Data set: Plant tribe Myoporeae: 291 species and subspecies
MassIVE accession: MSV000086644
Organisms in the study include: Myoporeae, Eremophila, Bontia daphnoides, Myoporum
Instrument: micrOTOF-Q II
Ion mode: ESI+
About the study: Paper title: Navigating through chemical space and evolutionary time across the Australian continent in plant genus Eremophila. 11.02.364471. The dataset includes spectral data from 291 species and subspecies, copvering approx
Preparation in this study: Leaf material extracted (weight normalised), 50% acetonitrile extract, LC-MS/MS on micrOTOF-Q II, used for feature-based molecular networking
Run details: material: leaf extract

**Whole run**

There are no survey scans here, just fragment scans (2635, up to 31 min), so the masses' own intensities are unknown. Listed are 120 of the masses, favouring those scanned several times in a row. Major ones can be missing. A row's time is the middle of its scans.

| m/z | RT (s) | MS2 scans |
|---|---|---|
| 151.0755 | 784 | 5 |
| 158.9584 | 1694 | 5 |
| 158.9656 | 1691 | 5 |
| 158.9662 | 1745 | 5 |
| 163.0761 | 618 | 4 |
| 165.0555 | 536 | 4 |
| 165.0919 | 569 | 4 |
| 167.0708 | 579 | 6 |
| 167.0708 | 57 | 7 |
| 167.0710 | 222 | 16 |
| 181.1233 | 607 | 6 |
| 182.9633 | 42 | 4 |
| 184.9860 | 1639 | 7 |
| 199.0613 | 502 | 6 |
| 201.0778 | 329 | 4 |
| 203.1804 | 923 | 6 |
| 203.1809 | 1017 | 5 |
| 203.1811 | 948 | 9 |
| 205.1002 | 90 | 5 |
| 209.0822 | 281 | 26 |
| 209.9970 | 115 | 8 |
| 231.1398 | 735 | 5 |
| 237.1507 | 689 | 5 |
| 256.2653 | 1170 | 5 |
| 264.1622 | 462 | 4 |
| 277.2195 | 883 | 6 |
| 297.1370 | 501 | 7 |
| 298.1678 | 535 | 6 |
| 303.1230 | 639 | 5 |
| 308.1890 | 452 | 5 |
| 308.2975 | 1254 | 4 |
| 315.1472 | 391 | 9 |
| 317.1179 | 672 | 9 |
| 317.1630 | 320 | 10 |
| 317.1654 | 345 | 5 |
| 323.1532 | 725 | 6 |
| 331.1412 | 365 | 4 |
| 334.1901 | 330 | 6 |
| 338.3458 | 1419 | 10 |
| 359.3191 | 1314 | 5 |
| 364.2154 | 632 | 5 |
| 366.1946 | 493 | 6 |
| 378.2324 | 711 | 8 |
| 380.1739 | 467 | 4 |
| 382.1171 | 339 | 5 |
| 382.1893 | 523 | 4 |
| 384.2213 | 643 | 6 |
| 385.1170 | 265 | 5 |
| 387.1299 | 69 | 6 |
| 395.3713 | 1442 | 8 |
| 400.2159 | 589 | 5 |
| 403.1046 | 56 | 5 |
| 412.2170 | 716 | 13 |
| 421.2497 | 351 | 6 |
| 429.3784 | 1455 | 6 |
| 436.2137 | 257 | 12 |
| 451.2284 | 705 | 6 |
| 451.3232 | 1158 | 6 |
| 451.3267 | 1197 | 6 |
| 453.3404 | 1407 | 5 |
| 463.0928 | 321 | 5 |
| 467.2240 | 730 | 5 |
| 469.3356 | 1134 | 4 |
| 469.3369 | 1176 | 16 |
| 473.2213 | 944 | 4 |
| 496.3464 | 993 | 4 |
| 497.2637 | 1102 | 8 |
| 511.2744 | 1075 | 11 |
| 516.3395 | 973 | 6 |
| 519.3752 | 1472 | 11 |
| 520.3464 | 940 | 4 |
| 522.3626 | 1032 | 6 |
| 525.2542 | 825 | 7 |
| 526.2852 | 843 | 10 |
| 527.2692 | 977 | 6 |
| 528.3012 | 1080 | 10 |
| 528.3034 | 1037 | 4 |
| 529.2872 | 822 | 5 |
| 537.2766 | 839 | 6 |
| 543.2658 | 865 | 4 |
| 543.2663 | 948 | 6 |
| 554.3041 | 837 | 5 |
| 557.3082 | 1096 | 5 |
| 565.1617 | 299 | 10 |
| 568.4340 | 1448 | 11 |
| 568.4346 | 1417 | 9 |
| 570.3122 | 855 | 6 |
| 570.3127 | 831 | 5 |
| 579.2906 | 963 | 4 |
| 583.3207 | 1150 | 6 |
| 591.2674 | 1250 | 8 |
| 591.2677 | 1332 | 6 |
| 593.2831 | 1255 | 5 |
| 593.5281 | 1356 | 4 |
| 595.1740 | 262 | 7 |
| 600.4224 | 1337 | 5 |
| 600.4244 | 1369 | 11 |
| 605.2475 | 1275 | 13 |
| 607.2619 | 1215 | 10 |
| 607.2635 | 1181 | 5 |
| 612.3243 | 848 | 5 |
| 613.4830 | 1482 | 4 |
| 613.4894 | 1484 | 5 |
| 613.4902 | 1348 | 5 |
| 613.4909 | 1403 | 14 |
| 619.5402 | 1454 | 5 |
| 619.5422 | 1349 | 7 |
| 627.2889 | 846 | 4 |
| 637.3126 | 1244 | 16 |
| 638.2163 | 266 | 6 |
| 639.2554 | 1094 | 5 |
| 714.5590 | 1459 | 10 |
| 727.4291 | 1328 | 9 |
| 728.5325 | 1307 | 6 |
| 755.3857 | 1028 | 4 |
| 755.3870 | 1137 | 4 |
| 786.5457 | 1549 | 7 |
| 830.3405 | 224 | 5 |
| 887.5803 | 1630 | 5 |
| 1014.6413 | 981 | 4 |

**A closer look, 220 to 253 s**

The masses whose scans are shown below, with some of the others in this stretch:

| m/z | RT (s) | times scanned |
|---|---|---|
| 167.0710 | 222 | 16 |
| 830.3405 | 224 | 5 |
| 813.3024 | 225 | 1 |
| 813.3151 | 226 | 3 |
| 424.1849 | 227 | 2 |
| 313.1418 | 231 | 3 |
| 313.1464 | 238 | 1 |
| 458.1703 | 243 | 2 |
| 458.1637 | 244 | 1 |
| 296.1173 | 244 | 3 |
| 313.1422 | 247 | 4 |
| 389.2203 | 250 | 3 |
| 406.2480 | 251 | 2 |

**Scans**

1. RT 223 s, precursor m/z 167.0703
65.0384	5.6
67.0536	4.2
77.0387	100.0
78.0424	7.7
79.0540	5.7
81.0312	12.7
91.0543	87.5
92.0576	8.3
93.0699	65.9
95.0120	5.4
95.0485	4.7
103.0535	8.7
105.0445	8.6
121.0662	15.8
Composition C9H11O3+; not identified further. Estimated probability 1.00.
Peaks: 103.0535 C8H7+ loss of CH2O2 + H2O; 95.0485 C6H7O+ loss of C3H4O2; 95.0120 C5H3O2+ loss of C4H8O; 93.0699 C7H9+ loss of C2H2O3; 91.0543 C7H7+ loss of C2H4O3; 79.0540 C6H7+ loss of C3H4O3; 77.0387 C6H5+ loss of C3H6O3; 67.0536 C5H7+; 65.0384 C5H5+
Structure candidates for C9H10O3 [M+H]+, most likely first: 5-(furan-3-yl)-4-methyloxolan-2-one, CC1CC(=O)OC1c1ccoc1 (20%); 5-(furan-2-yl)-4-methyloxolan-2-one, CC1CC(=O)OC1c1ccco1 (4%); something else (76%)

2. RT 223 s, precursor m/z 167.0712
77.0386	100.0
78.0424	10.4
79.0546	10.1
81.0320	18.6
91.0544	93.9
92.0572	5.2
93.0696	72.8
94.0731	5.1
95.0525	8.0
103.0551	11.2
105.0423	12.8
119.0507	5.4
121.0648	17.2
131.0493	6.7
Composition C9H11O3+; not identified further. Estimated probability 1.00.
Peaks: 131.0493 C9H7O+ loss of 2 H2O; 121.0648 C8H9O+ loss of CH2O2; 103.0551 C8H7+ loss of CH2O2 + H2O; 93.0696 C7H9+ loss of C2H2O3; 91.0544 C7H7+ loss of C2H4O3; 81.0320 C5H5O+ loss of C4H6O2; 79.0546 C6H7+ loss of C3H4O3; 77.0386 C6H5+ loss of C3H6O3

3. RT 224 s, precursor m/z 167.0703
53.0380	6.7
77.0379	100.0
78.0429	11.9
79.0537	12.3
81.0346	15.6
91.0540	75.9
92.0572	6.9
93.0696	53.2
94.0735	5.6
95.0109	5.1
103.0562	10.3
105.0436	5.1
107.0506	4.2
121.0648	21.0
Composition C9H11O3+; not identified further. Estimated probability 1.00.
Peaks: 121.0648 C8H9O+ loss of CH2O2; 93.0696 C7H9+ loss of C2H2O3; 91.0540 C7H7+ loss of C2H4O3; 81.0346 C5H5O+ loss of C4H6O2; 79.0537 C6H7+ loss of C3H4O3; 77.0379 C6H5+ loss of C3H6O3; 53.0380 C4H5+

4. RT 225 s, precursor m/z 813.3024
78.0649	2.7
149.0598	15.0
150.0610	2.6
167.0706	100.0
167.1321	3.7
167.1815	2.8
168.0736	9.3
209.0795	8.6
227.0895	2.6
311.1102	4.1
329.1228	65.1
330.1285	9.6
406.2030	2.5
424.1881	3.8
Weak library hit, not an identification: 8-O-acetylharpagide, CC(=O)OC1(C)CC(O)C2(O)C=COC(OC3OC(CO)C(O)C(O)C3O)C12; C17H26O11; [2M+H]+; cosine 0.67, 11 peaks.

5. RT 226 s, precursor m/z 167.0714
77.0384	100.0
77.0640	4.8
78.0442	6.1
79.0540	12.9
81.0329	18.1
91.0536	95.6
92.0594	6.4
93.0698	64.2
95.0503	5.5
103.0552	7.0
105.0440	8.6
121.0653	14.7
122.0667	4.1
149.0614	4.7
Composition C9H11O3+; not identified further. Estimated probability 1.00.
Peaks: 121.0653 C8H9O+ loss of CH2O2; 103.0552 C8H7+ loss of CH2O2 + H2O; 95.0503 C6H7O+ loss of C3H4O2; 93.0698 C7H9+ loss of C2H2O3; 91.0536 C7H7+ loss of C2H4O3; 81.0329 C5H5O+ loss of C4H6O2; 79.0540 C6H7+ loss of C3H4O3; 77.0384 C6H5+ loss of C3H6O3

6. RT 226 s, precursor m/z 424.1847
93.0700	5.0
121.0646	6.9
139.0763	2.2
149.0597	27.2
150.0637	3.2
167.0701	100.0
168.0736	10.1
Composition C17H30NO11+; not identified further. Estimated probability 0.99. Likely class: Prenol lipids.
Peaks: 167.0701 C9H11O3+; 149.0597 C9H9O2+; 121.0646 C8H9O+; 93.0700 C7H9+

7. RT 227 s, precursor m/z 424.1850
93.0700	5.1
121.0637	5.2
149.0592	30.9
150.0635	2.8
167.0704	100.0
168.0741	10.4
Likely formula C17H26O11 ([M+NH4]+, ion C17H30NO11+). Estimated probability 0.99. Likely class: Prenol lipids.
Peaks: 167.0704 C9H11O3+; 149.0592 C9H9O2+; 121.0637 C8H9O+; 93.0700 C7H9+
Structure candidates for C17H26O11 [M+NH4]+, most likely first: 8-O-acetylharpagide, CC(=O)OC1(C)CC(O)C2(O)C=COC(OC3OC(CO)C(O)C(O)C3O)C12 (9%); CC(=O)OC1(C)C(O)C(O)C2C=COC(OC3OC(CO)C(O)C(O)C3O)C21 (4%); something else (87%)

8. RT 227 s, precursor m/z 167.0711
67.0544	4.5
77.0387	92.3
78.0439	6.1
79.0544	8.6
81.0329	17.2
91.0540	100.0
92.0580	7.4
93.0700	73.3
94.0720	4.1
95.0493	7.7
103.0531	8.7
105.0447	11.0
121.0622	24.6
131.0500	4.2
Composition C9H11O3+; not identified further. Estimated probability 1.00.
Peaks: 131.0500 C9H7O+ loss of 2 H2O; 103.0531 C8H7+ loss of CH2O2 + H2O; 95.0493 C6H7O+ loss of C3H4O2; 93.0700 C7H9+ loss of C2H2O3; 91.0540 C7H7+ loss of C2H4O3; 81.0329 C5H5O+ loss of C4H6O2; 79.0544 C6H7+ loss of C3H4O3; 77.0387 C6H5+ loss of C3H6O3; 67.0544 C5H7+

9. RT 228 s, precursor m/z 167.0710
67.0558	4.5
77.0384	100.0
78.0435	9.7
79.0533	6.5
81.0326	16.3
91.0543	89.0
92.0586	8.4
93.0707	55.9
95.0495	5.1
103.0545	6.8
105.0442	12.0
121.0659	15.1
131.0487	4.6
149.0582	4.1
Composition C9H11O3+; not identified further. Estimated probability 1.00.
Peaks: 149.0582 C9H9O2+ loss of H2O; 131.0487 C9H7O+ loss of 2 H2O; 121.0659 C8H9O+ loss of CH2O2; 103.0545 C8H7+ loss of CH2O2 + H2O; 95.0495 C6H7O+ loss of C3H4O2; 93.0707 C7H9+ loss of C2H2O3; 91.0543 C7H7+ loss of C2H4O3; 81.0326 C5H5O+ loss of C4H6O2; 79.0533 C6H7+ loss of C3H4O3; 77.0384 C6H5+ loss of C3H6O3

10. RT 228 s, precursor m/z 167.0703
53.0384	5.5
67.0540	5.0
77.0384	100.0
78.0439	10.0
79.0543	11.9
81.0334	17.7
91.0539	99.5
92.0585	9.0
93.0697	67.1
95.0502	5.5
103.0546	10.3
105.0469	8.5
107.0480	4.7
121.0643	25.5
Composition C9H11O3+; not identified further. Estimated probability 1.00.
Peaks: 121.0643 C8H9O+ loss of CH2O2; 107.0480 C7H7O+ loss of C2H4O2; 103.0546 C8H7+ loss of CH2O2 + H2O; 95.0502 C6H7O+ loss of C3H4O2; 93.0697 C7H9+ loss of C2H2O3; 91.0539 C7H7+ loss of C2H4O3; 81.0334 C5H5O+ loss of C4H6O2; 79.0543 C6H7+ loss of C3H4O3; 77.0384 C6H5+ loss of C3H6O3; 67.0540 C5H7+; 53.0384 C4H5+

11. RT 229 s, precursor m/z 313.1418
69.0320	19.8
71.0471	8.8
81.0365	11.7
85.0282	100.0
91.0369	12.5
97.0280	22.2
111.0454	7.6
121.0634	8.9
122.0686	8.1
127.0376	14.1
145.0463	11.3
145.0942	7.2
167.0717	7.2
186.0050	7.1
[M+NH4]+ of C14H17NO6; a weak lead is Prulaurasin, N#CC(OC1OC(CO)C(O)C(O)C1O)c1ccccc1 or something close to it. Estimated probability 0.55. Likely class: Organooxygen compounds. This scan alone may not settle the call.
Peaks: 127.0376 C6H7O3+; 121.0634 C8H9O+; 111.0454 C6H7O2+; 97.0280 C5H5O2+; 85.0282 C4H5O2+; 69.0320 C4H5O+

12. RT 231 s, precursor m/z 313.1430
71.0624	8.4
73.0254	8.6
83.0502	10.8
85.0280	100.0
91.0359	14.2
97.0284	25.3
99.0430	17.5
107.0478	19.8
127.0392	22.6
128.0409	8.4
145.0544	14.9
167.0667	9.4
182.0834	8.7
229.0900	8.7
[M+NH4]+ of C14H17NO6; a weak lead is Prulaurasin, N#CC(OC1OC(CO)C(O)C(O)C1O)c1ccccc1 or something close to it. Estimated probability 0.55. Likely class: Organooxygen compounds. This scan alone may not settle the call.
Peaks: 167.0667 C4H11N2O5+; 127.0392 C6H7O3+; 107.0478 C7H7O+; 99.0430 C5H7O2+; 97.0284 C5H5O2+; 85.0280 C4H5O2+; 83.0502 C5H7O+

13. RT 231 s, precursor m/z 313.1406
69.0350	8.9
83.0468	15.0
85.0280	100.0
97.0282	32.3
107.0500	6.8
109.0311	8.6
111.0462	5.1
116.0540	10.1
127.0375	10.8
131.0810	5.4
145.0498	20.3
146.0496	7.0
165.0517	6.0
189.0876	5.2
[M+NH4]+ of C14H17NO6; a weak lead is Prulaurasin, N#CC(OC1OC(CO)C(O)C(O)C1O)c1ccccc1 or something close to it. Estimated probability 0.56. Likely class: Organooxygen compounds.
Peaks: 189.0876 C7H13N2O4+; 165.0517 C4H9N2O5+; 145.0498 C6H9O4+; 131.0810 C5H11N2O2+; 127.0375 C6H7O3+; 107.0500 C7H7O+; 97.0282 C5H5O2+; 85.0280 C4H5O2+

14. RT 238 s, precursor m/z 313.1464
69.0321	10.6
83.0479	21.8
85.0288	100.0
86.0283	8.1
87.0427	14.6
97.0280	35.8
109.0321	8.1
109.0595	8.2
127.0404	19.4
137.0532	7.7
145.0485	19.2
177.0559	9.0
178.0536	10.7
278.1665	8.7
Fragments with one fitting formula: 87.0427 C4H7O2+, 85.0288 C4H5O2+.

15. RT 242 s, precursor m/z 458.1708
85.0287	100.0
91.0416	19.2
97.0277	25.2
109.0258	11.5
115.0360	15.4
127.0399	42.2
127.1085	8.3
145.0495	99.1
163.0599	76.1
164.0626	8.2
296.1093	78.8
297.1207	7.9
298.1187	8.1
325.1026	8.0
amygdalin, N#CC(OC1OC(COC2OC(CO)C(O)C(O)C2O)C(O)C(O)C1O)c1ccccc1 or a close isomer (C20H27NO11, [M+H]+). Estimated probability 0.96.
Peaks: 163.0599 C6H11O5+; 145.0495 C6H9O4+; 127.0399 C6H7O3+; 97.0277 C5H5O2+; 85.0287 C4H5O2+
Structure candidates for C20H27NO11 [M+H]+, most likely first: amygdalin, N#CC(OC1OC(COC2OC(CO)C(O)C(O)C2O)C(O)C(O)C1O)c1ccccc1 (16%); something else (84%)

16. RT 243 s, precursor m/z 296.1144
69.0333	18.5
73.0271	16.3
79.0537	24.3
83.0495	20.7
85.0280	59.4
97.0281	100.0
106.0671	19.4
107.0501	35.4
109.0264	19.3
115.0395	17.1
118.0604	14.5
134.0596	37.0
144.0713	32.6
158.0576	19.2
Tentative: Prulaurasin (C14H17NO6, [M+H]+), c1ccc(C(C#N)OC2OC(CO)C(O)C(O)C2O)cc1, or a close isomer. Class: Organooxygen compounds.
Peaks: 134.0596 C8H8NO+; 115.0395 C5H7O3+; 107.0501 C7H7O+; 97.0281 C5H5O2+; 85.0280 C4H5O2+; 79.0537 C6H7+; 73.0271 C3H5O2+; 69.0333 C4H5O+

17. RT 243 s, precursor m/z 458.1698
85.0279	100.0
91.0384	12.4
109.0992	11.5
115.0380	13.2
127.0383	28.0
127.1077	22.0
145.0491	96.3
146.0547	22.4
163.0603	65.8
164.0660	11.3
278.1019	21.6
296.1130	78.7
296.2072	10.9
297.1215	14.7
Level 3: C20H27NO11 | [M+H]+ | amygdalin or isomer | N#CC(OC1OC(COC2OC(CO)C(O)C(O)C2O)C(O)C(O)C1O)c1ccccc1. Compound class: Organooxygen compounds.
Peaks: 296.1130 C14H18NO6+; 278.1019 C14H16NO5+; 163.0603 C6H11O5+; 145.0491 C6H9O4+; 127.0383 C6H7O3+; 115.0380 C5H7O3+; 91.0384 C3H7O3+; 85.0279 C4H5O2+

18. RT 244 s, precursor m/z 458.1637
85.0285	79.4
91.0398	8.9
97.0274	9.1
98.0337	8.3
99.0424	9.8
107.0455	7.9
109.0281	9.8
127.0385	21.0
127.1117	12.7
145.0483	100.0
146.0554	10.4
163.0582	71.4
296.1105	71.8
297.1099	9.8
Level 3: C20H27NO11 | [M+H]+ | amygdalin or isomer | N#CC(OC1OC(COC2OC(CO)C(O)C(O)C2O)C(O)C(O)C1O)c1ccccc1.
Peaks: 296.1105 C14H18NO6+; 163.0582 C6H11O5+; 145.0483 C6H9O4+; 127.0385 C6H7O3+; 109.0281 C6H5O2+; 99.0424 C5H7O2+; 97.0274 C5H5O2+; 91.0398 C3H7O3+; 85.0285 C4H5O2+

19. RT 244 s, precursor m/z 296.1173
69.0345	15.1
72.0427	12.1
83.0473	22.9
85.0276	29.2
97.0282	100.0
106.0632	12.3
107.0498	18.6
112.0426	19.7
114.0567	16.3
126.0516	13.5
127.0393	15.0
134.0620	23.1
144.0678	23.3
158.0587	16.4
Likely Prulaurasin, N#CC(OC1OC(CO)C(O)C(O)C1O)c1ccccc1 or a close isomer (C14H17NO6, [M+H]+). This scan alone may not settle the call. Estimated probability 0.74.
Peaks: 158.0587 C10H8NO+; 127.0393 C6H7O3+; 107.0498 C7H7O+; 97.0282 C5H5O2+; 85.0276 C4H5O2+; 72.0427 C3H6NO+; 69.0345 C4H5O+

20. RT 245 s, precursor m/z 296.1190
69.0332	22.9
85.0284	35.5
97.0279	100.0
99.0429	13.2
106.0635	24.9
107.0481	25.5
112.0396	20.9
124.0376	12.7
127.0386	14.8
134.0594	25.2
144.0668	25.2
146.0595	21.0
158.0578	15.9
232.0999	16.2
Losses from the precursor: CH2O2 + H2O to 232.0999. Fragments with one fitting formula: 112.0396 C5H6NO2+, 85.0284 C4H5O2+.

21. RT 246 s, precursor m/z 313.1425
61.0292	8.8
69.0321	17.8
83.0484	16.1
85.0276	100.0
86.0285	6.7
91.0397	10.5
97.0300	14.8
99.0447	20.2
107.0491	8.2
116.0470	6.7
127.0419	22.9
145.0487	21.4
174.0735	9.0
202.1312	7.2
Elutes with scan 19, and together they fit one molecule, C14H17NO6, as [M+H]+ there and [M+NH4]+ here. [M+NH4]+ of C14H17NO6; a weak lead is Prulaurasin, N#CC(OC1OC(CO)C(O)C(O)C1O)c1ccccc1 or something close to it. Estimated probability 0.55. Likely class: Organooxygen compounds. This scan alone may not settle the call.
Peaks: 145.0487 C6H9O4+; 107.0491 C7H7O+; 99.0447 C5H7O2+; 91.0397 C3H7O3+; 85.0276 C4H5O2+; 83.0484 C5H7O+; 69.0321 C4H5O+; 61.0292 C2H5O2+

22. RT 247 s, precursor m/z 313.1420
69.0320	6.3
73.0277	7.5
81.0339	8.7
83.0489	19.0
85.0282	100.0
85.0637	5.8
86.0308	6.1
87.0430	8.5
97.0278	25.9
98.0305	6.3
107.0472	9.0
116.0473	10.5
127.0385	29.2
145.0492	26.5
Comes out with scan 19, and the two masses fit one molecule, C14H17NO6, as [M+H]+ there and [M+NH4]+ here. [M+NH4]+ of C14H17NO6; a weak lead is Prulaurasin, N#CC(OC1OC(CO)C(O)C(O)C1O)c1ccccc1 or something close to it. Estimated probability 0.56.
Peaks: 145.0492 C6H9O4+; 127.0385 C6H7O3+; 97.0278 C5H5O2+; 87.0430 C4H7O2+; 85.0637 C5H9O+; 85.0282 C4H5O2+; 83.0489 C5H7O+; 81.0339 C5H5O+; 73.0277 C3H5O2+; 69.0320 C4H5O+

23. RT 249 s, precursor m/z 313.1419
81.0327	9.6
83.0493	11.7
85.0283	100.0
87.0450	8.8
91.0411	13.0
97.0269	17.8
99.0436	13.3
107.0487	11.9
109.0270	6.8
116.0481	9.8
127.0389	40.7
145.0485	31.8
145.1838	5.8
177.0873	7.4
Elutes with scan 19, and together they fit one molecule, C14H17NO6, as [M+H]+ there and [M+NH4]+ here. Likely Prulaurasin, N#CC(OC1OC(CO)C(O)C(O)C1O)c1ccccc1 or a close isomer (C14H17NO6, [M+NH4]+). Estimated probability 0.80. Likely class: Organooxygen compounds.
Peaks: 177.0873 C6H13N2O4+; 145.0485 C6H9O4+; 127.0389 C6H7O3+; 116.0481 C8H6N+; 109.0270 C6H5O2+; 107.0487 C7H7O+; 99.0436 C5H7O2+; 97.0269 C5H5O2+; 87.0450 C4H7O2+; 85.0283 C4H5O2+; 83.0493 C5H7O+; 81.0327 C5H5O+

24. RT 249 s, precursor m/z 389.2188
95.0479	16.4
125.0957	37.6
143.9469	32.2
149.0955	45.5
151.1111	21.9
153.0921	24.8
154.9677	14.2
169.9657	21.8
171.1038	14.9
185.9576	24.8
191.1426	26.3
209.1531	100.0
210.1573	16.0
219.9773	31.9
Likely formula C19H32O8 ([M+H]+, ion C19H33O8+). Estimated probability 0.82. Likely class: Fatty Acyls.
Peaks: 209.1531 C13H21O2+; 191.1426 C13H19O+; 153.0921 C9H13O2+; 151.1111 C10H15O+; 149.0955 C10H13O+; 125.0957 C8H13O+; 95.0479 C6H7O+
Structure candidates for C19H32O8 [M+H]+, most likely first: icariside B5, CC1=CC(=O)CC(C)(C)C1(O)CCC(C)OC1OC(CO)C(O)C(O)C1O (15%); CC(=O)CCC1=C(C)C(OC2OC(CO)C(O)C(O)C2O)C(O)CC1(C)C (4%); something else (81%)

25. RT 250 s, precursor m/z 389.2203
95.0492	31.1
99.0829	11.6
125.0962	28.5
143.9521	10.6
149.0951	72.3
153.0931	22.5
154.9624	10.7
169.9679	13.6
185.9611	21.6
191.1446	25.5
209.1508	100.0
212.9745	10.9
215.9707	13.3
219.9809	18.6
Likely formula C19H32O8 ([M+H]+, ion C19H33O8+). Much of the strong signal is not assigned to this ion.

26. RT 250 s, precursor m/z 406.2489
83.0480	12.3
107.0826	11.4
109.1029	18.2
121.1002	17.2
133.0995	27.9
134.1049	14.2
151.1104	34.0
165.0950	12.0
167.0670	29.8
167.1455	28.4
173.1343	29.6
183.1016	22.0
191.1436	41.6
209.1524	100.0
Comes out with scan 24, and the two masses fit one molecule, C19H32O8, as [M+H]+ there and [M+NH4]+ here. That would make the ion C19H36NO8+.
Peaks: 209.1524 C13H21O2+; 191.1436 C13H19O+; 183.1016 C10H15O3+; 151.1104 C10H15O+; 133.0995 C10H13+; 121.1002 C9H13+; 83.0480 C5H7O+

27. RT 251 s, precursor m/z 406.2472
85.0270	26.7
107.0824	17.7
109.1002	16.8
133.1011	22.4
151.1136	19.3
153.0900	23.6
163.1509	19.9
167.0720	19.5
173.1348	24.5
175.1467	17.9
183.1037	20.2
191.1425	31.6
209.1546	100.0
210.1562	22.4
Elutes with scan 24, and together they fit one molecule, C19H32O8, as [M+H]+ there and [M+NH4]+ here. The ion is then C19H36NO8+.
Peaks: 209.1546 C13H21O2+; 191.1425 C13H19O+; 175.1467 C13H19+; 153.0900 C9H13O2+; 133.1011 C10H13+; 109.1002 C8H13+; 85.0270 C4H5O2+

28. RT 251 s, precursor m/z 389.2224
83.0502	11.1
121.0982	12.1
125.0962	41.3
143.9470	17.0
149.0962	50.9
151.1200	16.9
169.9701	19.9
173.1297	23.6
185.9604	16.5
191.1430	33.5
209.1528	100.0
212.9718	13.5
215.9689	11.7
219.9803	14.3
Best ion formula, uncertain: C19H33O8+. Estimated probability 0.55.
Peaks: 209.1528 C13H21O2+; 191.1430 C13H19O+; 149.0962 C10H13O+; 125.0962 C8H13O+; 83.0502 C5H7O+
Structure candidates for C19H32O8 [M+H]+, most likely first: icariside B5, CC1=CC(=O)CC(C)(C)C1(O)CCC(C)OC1OC(CO)C(O)C(O)C1O (7%); 9,13-Dihydroxy-4-megastigmen-3-one 9-glucoside, CC(CCC1C(CO)=CC(=O)CC1(C)C)OC1OC(CO)C(O)C(O)C1O (5%); something else (88%)

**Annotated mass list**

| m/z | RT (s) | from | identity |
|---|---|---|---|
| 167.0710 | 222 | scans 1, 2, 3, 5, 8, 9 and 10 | C9H11O3+ |
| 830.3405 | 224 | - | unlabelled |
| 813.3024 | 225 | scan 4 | unlabelled |
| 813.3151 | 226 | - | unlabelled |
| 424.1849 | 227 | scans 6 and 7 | probably C17H26O11 [M+NH4]+ |
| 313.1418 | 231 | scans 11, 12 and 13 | tentatively Prulaurasin or an isomer, C14H17NO6 [M+NH4]+ |
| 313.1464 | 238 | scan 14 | unlabelled |
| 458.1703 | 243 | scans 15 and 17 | amygdalin or an isomer, C20H27NO11 [M+H]+ |
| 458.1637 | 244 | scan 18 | tentatively amygdalin or an isomer, C20H27NO11 [M+H]+ |
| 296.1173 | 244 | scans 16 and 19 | likely Prulaurasin or an isomer, C14H17NO6 [M+H]+ |
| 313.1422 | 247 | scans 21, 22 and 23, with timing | probably [M+NH4]+ of the molecule that gives 296.1173 (likely Prulaurasin or an isomer) |
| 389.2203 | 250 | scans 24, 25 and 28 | probably C19H32O8 [M+H]+ |
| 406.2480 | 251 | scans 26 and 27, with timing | probably [M+NH4]+ of the molecule that gives 389.2203 (C19H32O8) |

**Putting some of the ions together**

- At 244 s, 2 masses probably come from one molecule, likely Prulaurasin or an isomer (C14H17NO6): 296.1173 [M+H]+ and 313.1422 [M+NH4]+.
- At 250 s, 2 masses probably come from one molecule, C19H32O8: 389.2203 [M+H]+ and 406.2480 [M+NH4]+.